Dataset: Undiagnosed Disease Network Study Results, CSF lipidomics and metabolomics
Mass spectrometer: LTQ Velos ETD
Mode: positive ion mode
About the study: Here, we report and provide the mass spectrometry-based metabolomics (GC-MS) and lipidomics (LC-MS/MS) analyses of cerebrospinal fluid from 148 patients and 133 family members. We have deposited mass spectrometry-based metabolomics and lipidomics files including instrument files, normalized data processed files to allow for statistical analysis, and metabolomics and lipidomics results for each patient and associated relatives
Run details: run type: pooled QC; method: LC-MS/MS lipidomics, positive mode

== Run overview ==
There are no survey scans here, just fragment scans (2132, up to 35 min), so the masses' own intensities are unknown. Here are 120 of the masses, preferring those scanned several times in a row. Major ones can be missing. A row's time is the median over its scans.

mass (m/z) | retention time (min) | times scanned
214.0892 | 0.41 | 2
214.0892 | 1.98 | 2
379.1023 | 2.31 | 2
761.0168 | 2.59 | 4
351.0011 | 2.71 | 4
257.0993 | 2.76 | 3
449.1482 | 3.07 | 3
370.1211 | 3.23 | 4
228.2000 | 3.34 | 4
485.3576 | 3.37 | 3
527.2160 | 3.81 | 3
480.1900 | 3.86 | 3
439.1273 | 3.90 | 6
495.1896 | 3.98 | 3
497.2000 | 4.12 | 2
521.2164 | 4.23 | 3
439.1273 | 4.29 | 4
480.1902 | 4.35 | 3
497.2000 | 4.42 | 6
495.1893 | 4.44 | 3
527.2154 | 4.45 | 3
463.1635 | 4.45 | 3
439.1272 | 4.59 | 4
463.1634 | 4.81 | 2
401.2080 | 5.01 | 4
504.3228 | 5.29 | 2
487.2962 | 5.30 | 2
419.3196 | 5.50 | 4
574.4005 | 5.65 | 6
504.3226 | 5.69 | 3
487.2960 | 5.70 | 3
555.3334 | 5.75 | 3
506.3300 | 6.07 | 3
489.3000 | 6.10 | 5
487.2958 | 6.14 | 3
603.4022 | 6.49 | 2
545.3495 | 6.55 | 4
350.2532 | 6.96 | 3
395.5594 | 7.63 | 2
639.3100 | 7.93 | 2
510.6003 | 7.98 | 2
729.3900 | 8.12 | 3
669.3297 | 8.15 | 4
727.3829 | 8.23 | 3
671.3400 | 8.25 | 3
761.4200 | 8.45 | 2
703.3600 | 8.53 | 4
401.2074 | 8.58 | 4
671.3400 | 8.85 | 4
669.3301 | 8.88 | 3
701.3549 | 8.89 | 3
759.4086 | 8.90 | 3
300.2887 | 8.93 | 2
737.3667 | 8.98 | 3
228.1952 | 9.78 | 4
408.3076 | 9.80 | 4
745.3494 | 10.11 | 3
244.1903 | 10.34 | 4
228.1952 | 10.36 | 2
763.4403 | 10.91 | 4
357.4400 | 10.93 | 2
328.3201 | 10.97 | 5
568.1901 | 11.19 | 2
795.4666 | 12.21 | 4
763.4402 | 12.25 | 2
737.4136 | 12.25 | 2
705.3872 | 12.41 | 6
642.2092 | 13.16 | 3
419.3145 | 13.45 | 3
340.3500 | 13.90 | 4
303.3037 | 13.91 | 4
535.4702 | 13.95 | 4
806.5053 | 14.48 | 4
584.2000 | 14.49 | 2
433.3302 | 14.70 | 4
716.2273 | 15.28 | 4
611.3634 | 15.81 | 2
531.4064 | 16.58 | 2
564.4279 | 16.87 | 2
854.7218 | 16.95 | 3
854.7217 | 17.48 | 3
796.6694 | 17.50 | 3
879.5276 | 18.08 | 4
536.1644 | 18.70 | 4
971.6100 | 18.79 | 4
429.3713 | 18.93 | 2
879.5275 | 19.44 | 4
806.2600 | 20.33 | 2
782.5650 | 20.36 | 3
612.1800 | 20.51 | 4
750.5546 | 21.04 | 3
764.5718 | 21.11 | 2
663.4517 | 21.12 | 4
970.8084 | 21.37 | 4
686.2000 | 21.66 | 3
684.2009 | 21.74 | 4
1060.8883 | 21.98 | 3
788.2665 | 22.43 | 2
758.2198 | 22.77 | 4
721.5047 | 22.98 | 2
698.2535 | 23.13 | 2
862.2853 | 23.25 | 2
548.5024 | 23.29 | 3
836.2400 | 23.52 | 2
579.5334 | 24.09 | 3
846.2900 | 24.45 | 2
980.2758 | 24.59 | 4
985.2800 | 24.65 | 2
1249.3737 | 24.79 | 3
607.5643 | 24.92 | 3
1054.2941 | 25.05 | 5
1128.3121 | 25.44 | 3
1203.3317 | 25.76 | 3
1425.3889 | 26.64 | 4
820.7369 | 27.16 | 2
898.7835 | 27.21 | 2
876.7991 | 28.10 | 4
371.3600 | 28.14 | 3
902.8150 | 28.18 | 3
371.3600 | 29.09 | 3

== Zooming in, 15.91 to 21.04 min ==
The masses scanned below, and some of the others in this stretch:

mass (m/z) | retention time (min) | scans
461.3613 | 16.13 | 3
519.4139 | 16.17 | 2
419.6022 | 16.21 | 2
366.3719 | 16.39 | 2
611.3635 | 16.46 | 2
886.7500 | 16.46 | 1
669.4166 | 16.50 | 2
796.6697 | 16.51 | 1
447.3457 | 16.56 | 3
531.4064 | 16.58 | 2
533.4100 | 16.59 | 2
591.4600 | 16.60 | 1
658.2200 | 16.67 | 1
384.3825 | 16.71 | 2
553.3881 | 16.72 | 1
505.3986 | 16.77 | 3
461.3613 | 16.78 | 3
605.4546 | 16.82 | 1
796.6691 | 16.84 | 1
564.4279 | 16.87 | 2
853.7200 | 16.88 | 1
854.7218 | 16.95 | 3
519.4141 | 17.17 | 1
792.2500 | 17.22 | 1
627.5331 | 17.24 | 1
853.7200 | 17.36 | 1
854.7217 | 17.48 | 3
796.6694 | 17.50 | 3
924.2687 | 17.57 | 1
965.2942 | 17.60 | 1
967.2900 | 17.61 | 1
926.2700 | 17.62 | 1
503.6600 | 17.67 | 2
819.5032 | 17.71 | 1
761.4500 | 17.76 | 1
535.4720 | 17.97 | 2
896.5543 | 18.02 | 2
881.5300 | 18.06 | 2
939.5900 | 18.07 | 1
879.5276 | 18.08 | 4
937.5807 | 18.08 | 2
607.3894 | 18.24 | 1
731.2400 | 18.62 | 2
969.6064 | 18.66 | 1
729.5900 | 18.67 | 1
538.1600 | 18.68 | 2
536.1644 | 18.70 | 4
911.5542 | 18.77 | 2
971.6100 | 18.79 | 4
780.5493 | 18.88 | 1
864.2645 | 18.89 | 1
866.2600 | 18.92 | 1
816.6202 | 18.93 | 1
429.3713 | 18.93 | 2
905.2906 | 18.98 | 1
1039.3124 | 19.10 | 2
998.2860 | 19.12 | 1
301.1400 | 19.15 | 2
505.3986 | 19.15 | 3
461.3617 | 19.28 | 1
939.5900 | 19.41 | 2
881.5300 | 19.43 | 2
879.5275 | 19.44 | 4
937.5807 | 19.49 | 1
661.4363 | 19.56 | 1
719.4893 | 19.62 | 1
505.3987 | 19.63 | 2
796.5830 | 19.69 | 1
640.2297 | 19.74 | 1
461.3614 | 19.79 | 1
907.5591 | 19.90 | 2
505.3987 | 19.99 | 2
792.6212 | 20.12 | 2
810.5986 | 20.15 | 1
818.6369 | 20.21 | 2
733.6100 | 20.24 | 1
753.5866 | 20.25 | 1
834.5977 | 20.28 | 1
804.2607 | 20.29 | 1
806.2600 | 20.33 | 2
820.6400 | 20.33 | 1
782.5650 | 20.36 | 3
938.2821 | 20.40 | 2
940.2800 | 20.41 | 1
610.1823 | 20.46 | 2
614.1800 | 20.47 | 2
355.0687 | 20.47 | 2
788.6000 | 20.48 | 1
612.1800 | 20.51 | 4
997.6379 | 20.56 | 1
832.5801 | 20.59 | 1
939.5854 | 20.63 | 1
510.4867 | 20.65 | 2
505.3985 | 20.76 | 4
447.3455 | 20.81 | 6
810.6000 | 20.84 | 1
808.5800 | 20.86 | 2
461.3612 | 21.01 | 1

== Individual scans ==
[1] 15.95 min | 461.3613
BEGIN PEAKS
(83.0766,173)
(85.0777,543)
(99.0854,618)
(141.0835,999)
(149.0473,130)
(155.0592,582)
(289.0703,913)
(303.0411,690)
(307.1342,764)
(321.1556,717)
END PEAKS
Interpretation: Ion formula C29H49O4+; adduct and structure open. This scan alone may not settle the call. Some main peaks are unassigned, so the spectrum may be mixed.

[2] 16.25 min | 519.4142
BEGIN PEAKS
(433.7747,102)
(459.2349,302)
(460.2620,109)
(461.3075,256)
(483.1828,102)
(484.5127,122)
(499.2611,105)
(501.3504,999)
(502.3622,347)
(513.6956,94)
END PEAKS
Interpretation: Tentative composition C31H55N2O4+. This scan alone may not settle the call. Some main peaks are unassigned, so the spectrum may be mixed.

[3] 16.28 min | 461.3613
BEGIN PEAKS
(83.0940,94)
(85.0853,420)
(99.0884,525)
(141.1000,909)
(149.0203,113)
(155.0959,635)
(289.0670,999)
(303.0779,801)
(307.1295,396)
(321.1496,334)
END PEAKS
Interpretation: Ion formula C29H49O4+; adduct and structure open. This scan alone may not settle the call. Some main peaks are unassigned, so the spectrum may be mixed.

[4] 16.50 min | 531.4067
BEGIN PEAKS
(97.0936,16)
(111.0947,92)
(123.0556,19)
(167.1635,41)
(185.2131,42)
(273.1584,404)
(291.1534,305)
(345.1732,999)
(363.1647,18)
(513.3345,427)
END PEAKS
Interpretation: Tentative composition C30H59O5S+. This scan alone may not settle the call. Some main peaks are unassigned, so the spectrum may be mixed.

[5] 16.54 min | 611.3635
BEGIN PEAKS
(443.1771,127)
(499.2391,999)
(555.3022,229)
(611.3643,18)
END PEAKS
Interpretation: Neutral losses: C4H8 to 555.3022. Tentative composition C40H52O3P+.
Possible structures for C40H51O3P [M+H]+ (probability):
- CC(C)(C)c1ccc(OP(Oc2ccc(-c3ccccc3)cc2)Oc2ccc(C(C)(C)C)cc2C(C)(C)C)c(C(C)(C)C)c1 (in silico), p=0.10
- none of these, p=0.90

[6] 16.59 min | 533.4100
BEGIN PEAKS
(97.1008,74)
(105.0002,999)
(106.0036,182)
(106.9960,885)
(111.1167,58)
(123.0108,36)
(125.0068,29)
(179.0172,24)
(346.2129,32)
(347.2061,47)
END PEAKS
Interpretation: Small ions: 111.1167 C8H15+, 97.1008 C7H13+.

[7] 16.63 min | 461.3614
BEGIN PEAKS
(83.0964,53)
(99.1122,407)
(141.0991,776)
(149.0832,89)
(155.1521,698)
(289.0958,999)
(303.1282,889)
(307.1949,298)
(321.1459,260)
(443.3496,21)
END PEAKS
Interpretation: Ion formula C29H49O4+; adduct and structure open. This scan alone may not settle the call. Some main peaks are unassigned, so the spectrum may be mixed.

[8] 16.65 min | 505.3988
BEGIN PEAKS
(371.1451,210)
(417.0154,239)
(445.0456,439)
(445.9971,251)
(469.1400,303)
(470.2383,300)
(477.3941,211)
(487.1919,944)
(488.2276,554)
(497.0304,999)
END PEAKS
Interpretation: Tentative composition C30H53N2O4+. This scan alone may not settle the call. Some main peaks are unassigned, so the spectrum may be mixed.

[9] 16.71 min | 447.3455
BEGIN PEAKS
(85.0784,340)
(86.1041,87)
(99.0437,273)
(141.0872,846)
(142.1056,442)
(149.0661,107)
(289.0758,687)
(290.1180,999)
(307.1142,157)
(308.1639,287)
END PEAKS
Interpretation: Tentative composition C28H47O4+. Some main peaks are unassigned, so the spectrum may be mixed.

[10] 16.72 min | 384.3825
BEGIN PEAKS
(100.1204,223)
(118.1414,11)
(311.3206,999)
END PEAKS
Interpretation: Ion formula C24H50NO2+; adduct and structure open.

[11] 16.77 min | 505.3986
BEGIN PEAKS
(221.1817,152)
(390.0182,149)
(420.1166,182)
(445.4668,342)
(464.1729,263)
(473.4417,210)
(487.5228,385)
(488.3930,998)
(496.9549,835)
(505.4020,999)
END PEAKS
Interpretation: Tentative composition C30H53N2O4+. This scan alone may not settle the call. Some main peaks are unassigned, so the spectrum may be mixed.

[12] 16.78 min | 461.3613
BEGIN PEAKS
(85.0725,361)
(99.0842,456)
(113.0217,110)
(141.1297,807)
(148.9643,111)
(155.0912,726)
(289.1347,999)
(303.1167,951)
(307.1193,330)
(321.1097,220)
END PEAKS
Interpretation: Tentative composition C29H49O4+. This scan alone may not settle the call. Some main peaks are unassigned, so the spectrum may be mixed.

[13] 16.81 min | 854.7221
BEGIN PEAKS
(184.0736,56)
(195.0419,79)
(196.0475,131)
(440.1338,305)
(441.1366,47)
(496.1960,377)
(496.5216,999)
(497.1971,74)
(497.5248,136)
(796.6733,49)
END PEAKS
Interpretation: Tentative composition C54H96NO6+.

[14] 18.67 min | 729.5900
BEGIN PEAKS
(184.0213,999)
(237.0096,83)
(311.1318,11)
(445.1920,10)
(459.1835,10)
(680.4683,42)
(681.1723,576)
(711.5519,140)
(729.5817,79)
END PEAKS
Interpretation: Tentative composition C41H82N2O6P+. This scan alone may not settle the call. Some main peaks are unassigned, so the spectrum may be mixed.

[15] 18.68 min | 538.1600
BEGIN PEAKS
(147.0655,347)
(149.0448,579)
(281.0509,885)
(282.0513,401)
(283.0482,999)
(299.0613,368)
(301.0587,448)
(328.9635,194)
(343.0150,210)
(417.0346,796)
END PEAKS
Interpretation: Small ions: 149.0448 C5H9O5+, 147.0655 C6H11O4+.

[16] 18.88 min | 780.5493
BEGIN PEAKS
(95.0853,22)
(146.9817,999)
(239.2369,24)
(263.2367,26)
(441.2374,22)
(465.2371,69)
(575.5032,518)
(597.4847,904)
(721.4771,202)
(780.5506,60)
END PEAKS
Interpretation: Neutral losses: C3H9N to 721.4771. Likely formula C42H80NO8P ([M+Na]+, ion C42H80NNaO8P+). Class: Glycerophospholipids.

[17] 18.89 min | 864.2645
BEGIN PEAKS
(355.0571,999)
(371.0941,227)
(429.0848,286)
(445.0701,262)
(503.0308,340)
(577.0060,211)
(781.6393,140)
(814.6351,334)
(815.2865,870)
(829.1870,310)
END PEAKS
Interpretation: Reads as siloxane background ion. This scan alone may not settle the call.

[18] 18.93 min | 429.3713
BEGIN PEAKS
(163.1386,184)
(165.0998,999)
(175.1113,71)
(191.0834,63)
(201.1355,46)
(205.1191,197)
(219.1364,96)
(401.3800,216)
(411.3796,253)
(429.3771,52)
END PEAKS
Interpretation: Ion formula C29H49O2+; adduct and structure open. This scan alone may not settle the call. Some main peaks are unassigned, so the spectrum may be mixed.

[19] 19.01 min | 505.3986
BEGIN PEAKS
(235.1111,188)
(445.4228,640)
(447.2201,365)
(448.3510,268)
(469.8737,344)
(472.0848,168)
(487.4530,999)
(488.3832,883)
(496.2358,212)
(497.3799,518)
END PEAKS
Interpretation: Tentative composition C30H53N2O4+. This scan alone may not settle the call.

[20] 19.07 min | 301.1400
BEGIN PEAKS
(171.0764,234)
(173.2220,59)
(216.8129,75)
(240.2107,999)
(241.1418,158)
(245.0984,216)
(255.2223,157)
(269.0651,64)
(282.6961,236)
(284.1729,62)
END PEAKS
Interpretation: Ion formula C16H22NaO4+; adduct and structure open. This ion alone may not settle the call.

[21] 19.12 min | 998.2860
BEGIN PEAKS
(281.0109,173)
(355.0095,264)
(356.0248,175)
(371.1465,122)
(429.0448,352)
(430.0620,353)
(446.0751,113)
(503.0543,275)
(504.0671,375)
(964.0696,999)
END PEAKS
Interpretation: Reads as siloxane background ion. This scan alone may not settle the call.

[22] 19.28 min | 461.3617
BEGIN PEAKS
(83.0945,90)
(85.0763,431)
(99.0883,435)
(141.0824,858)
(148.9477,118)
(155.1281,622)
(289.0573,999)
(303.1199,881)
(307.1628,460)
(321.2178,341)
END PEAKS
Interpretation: Tentative composition C29H49O4+. This scan alone may not settle the call. Some main peaks are unassigned, so the spectrum may be mixed.

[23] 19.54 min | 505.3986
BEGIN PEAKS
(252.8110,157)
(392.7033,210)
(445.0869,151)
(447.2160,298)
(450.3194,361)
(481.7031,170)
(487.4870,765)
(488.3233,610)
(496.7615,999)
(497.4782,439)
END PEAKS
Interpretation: Tentative composition C30H53N2O4+. This scan alone may not settle the call. Some main peaks are unassigned, so the spectrum may be mixed.

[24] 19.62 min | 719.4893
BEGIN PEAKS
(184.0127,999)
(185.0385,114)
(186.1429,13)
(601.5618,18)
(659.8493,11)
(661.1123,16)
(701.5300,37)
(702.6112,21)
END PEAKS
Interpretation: Ranked ion formulas (unconfirmed): C36H72NaO12+ 0.11.

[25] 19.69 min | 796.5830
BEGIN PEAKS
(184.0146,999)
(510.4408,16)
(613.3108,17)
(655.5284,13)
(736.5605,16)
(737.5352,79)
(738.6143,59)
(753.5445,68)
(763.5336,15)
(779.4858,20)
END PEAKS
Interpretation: Tentative composition C45H83NO8P+. This scan alone may not settle the call.

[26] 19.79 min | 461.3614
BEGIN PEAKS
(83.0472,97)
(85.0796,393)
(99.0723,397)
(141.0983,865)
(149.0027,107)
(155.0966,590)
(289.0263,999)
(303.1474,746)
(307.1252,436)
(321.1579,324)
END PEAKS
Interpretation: Ion formula C29H49O4+; adduct and structure open. This scan alone may not settle the call. Some main peaks are unassigned, so the spectrum may be mixed.

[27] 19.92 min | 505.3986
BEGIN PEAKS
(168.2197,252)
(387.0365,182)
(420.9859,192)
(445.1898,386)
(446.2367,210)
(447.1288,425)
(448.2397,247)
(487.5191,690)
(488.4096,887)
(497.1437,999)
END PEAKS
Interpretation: Tentative composition C30H53N2O4+. This scan alone may not settle the call. Some main peaks are unassigned, so the spectrum may be mixed.

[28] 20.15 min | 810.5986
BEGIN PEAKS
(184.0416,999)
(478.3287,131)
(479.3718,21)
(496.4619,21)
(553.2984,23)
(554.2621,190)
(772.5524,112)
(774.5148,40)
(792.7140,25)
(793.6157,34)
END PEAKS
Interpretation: Tentative composition C46H85NO8P+. Some main peaks are unassigned, so the spectrum may be mixed.

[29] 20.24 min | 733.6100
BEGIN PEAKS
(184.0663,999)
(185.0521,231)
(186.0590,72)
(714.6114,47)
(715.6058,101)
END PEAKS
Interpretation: Tentative composition C41H84N2O6P+. What was isolated is the M+2 isotope of that ion.

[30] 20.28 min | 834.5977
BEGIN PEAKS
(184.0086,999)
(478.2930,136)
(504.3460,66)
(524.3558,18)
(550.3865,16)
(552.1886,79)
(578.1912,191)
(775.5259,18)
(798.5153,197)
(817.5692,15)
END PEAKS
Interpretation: Tentative composition C48H85NO8P+. This scan alone may not settle the call.

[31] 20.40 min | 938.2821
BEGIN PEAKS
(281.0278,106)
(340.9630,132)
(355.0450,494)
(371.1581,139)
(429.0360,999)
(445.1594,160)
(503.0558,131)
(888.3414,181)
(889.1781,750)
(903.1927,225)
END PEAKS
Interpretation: Reads as siloxane background ion. This scan alone may not settle the call.

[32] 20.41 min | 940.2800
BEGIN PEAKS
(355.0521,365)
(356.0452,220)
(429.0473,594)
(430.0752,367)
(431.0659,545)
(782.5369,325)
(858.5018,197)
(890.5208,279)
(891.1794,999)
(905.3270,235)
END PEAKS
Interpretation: Reads as siloxane background ion. This scan alone may not settle the call.

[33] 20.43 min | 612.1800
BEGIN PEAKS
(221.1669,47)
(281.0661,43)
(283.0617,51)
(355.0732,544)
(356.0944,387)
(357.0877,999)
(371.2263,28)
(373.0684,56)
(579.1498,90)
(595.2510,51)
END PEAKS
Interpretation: Reads as siloxane background ion. This scan alone may not settle the call.

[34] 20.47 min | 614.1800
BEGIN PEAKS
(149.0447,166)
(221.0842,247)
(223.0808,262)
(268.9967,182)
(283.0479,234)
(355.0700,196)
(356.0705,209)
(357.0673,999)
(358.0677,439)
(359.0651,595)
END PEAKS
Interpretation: Small ions: 149.0447 C5H9O5+.

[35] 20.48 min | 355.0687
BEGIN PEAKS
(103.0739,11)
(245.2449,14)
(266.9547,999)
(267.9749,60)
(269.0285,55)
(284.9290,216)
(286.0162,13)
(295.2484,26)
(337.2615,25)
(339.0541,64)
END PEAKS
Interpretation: Reads as siloxane background ion. This scan alone may not settle the call.

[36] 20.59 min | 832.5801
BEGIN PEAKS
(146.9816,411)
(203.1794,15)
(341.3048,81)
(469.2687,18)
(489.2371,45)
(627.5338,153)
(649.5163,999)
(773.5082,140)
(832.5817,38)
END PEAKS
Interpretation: Neutral losses: C3H9N to 773.5082. A weak lead: PC 38:4, C46H84NO8P, [M+Na]+.

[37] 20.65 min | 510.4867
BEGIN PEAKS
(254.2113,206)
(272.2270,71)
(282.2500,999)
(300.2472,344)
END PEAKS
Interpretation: Tentative composition C32H64NO3+. Some main peaks are unassigned, so the spectrum may be mixed.

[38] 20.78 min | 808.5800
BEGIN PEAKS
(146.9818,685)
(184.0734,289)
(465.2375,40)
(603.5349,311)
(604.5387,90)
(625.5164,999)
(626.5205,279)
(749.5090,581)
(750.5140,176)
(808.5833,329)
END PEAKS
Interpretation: Neutral losses: C3H9N to 749.5090. Ion formula C44H84NNaO8P+; adduct and structure open.

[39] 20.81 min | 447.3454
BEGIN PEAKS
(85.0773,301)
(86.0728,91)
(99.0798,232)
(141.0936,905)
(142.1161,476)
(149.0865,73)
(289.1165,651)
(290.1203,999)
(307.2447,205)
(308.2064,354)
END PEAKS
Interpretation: Tentative composition C28H47O4+. Some main peaks are unassigned, so the spectrum may be mixed.

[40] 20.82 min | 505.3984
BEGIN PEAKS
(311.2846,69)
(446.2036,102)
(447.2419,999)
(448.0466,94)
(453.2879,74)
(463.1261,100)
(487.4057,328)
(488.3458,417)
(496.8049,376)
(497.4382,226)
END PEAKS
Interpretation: Tentative composition C30H53N2O4+. This scan alone may not settle the call. Some main peaks are unassigned, so the spectrum may be mixed.

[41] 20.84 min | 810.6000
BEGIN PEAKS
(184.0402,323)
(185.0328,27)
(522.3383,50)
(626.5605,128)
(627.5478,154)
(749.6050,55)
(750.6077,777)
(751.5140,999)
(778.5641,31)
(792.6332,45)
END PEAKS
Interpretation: Tentative composition C46H85NO8P+. This scan alone may not settle the call.

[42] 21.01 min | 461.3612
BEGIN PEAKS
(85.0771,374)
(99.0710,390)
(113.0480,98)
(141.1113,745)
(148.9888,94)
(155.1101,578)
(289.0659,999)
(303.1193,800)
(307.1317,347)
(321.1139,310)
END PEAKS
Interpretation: Ion formula C29H49O4+; adduct and structure open. This scan alone may not settle the call. Some main peaks are unassigned, so the spectrum may be mixed.

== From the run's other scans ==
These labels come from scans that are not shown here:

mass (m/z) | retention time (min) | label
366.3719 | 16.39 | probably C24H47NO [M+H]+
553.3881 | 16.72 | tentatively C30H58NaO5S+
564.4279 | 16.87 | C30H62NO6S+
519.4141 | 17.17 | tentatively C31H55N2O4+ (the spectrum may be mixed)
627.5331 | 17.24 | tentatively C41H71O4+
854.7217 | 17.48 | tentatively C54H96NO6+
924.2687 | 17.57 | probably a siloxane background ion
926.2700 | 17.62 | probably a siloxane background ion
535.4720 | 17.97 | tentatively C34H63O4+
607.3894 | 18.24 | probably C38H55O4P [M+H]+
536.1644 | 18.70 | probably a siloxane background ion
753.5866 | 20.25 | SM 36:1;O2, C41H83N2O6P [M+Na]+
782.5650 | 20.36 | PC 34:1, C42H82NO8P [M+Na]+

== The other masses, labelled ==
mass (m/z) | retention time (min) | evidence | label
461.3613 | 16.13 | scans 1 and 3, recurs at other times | probably C29H49O4+ (the spectrum may be mixed) (perhaps background, or a peak's tail)
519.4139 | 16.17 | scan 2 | tentatively C31H55N2O4+ (the spectrum may be mixed)
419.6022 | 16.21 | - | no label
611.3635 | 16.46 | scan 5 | tentatively C40H52O3P+
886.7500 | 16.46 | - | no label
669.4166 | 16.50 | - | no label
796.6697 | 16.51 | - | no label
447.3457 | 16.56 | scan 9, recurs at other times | tentatively C28H47O4+ (the spectrum may be mixed) (perhaps background, or a peak's tail)
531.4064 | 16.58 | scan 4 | tentatively C30H59O5S+ (the spectrum may be mixed)
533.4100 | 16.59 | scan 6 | no label
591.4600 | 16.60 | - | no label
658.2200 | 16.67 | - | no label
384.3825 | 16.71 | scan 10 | probably C24H50NO2+
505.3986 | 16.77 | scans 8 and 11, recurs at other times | tentatively C30H53N2O4+ (the spectrum may be mixed) (perhaps background, or a peak's tail)
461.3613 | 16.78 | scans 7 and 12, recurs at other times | probably C29H49O4+ (the spectrum may be mixed) (perhaps background, or a peak's tail)
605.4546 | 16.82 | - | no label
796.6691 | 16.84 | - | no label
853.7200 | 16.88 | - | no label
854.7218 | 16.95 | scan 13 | tentatively C54H96NO6+
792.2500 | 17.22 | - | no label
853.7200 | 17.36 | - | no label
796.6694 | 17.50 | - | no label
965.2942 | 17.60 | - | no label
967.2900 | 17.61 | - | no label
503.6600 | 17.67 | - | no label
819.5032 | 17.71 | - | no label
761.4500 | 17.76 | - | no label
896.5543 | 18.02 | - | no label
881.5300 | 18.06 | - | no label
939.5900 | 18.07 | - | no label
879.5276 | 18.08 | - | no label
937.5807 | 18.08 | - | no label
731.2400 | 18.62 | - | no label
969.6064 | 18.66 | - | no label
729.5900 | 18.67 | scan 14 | tentatively C41H82N2O6P+ (the spectrum may be mixed)
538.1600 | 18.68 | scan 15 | no label
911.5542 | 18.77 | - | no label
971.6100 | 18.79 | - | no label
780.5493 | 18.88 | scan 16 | probably C42H80NO8P [M+Na]+
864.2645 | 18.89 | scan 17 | probably a siloxane background ion
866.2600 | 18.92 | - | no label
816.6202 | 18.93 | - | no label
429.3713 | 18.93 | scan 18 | probably C29H49O2+ (the spectrum may be mixed)
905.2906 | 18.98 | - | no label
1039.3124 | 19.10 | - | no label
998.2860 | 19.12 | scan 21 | probably a siloxane background ion
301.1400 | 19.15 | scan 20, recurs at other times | probably C16H22NaO4+ (perhaps background, or a peak's tail)
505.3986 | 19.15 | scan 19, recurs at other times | tentatively C30H53N2O4+ (perhaps background, or a peak's tail)
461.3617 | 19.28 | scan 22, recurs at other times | tentatively C29H49O4+ (the spectrum may be mixed) (perhaps background, or a peak's tail)
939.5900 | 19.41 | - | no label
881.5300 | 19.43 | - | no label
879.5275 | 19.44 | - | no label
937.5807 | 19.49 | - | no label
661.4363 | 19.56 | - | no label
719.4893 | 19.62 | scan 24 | no label
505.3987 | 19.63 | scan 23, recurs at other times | tentatively C30H53N2O4+ (the spectrum may be mixed) (perhaps background, or a peak's tail)
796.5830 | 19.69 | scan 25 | tentatively C45H83NO8P+
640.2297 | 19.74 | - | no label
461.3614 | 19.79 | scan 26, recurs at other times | probably C29H49O4+ (the spectrum may be mixed) (perhaps background, or a peak's tail)
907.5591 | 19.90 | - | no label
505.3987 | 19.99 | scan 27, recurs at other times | tentatively C30H53N2O4+ (the spectrum may be mixed) (perhaps background, or a peak's tail)
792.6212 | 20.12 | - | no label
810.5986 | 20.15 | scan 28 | tentatively C46H85NO8P+ (the spectrum may be mixed)
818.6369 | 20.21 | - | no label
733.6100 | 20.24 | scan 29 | perhaps an isotope peak of C41H84N2O6P+
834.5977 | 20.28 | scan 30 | tentatively C48H85NO8P+
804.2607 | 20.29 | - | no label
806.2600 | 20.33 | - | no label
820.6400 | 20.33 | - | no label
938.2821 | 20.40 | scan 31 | probably a siloxane background ion
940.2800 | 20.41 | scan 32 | probably a siloxane background ion
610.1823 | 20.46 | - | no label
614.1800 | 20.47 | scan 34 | no label
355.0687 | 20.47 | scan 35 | probably a siloxane background ion
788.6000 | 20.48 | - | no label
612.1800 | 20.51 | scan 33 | probably a siloxane background ion
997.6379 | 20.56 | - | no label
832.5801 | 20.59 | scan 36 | tentatively PC 38:4, C46H84NO8P [M+Na]+
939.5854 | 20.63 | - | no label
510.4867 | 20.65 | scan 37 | tentatively C32H64NO3+ (the spectrum may be mixed)
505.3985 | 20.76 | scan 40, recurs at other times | tentatively C30H53N2O4+ (the spectrum may be mixed) (perhaps background, or a peak's tail)
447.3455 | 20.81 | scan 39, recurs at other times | tentatively C28H47O4+ (the spectrum may be mixed) (perhaps background, or a peak's tail)
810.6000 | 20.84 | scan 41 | tentatively C46H85NO8P+
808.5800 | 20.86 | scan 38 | C44H84NNaO8P+
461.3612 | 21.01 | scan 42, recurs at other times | probably C29H49O4+ (the spectrum may be mixed) (perhaps background, or a peak's tail)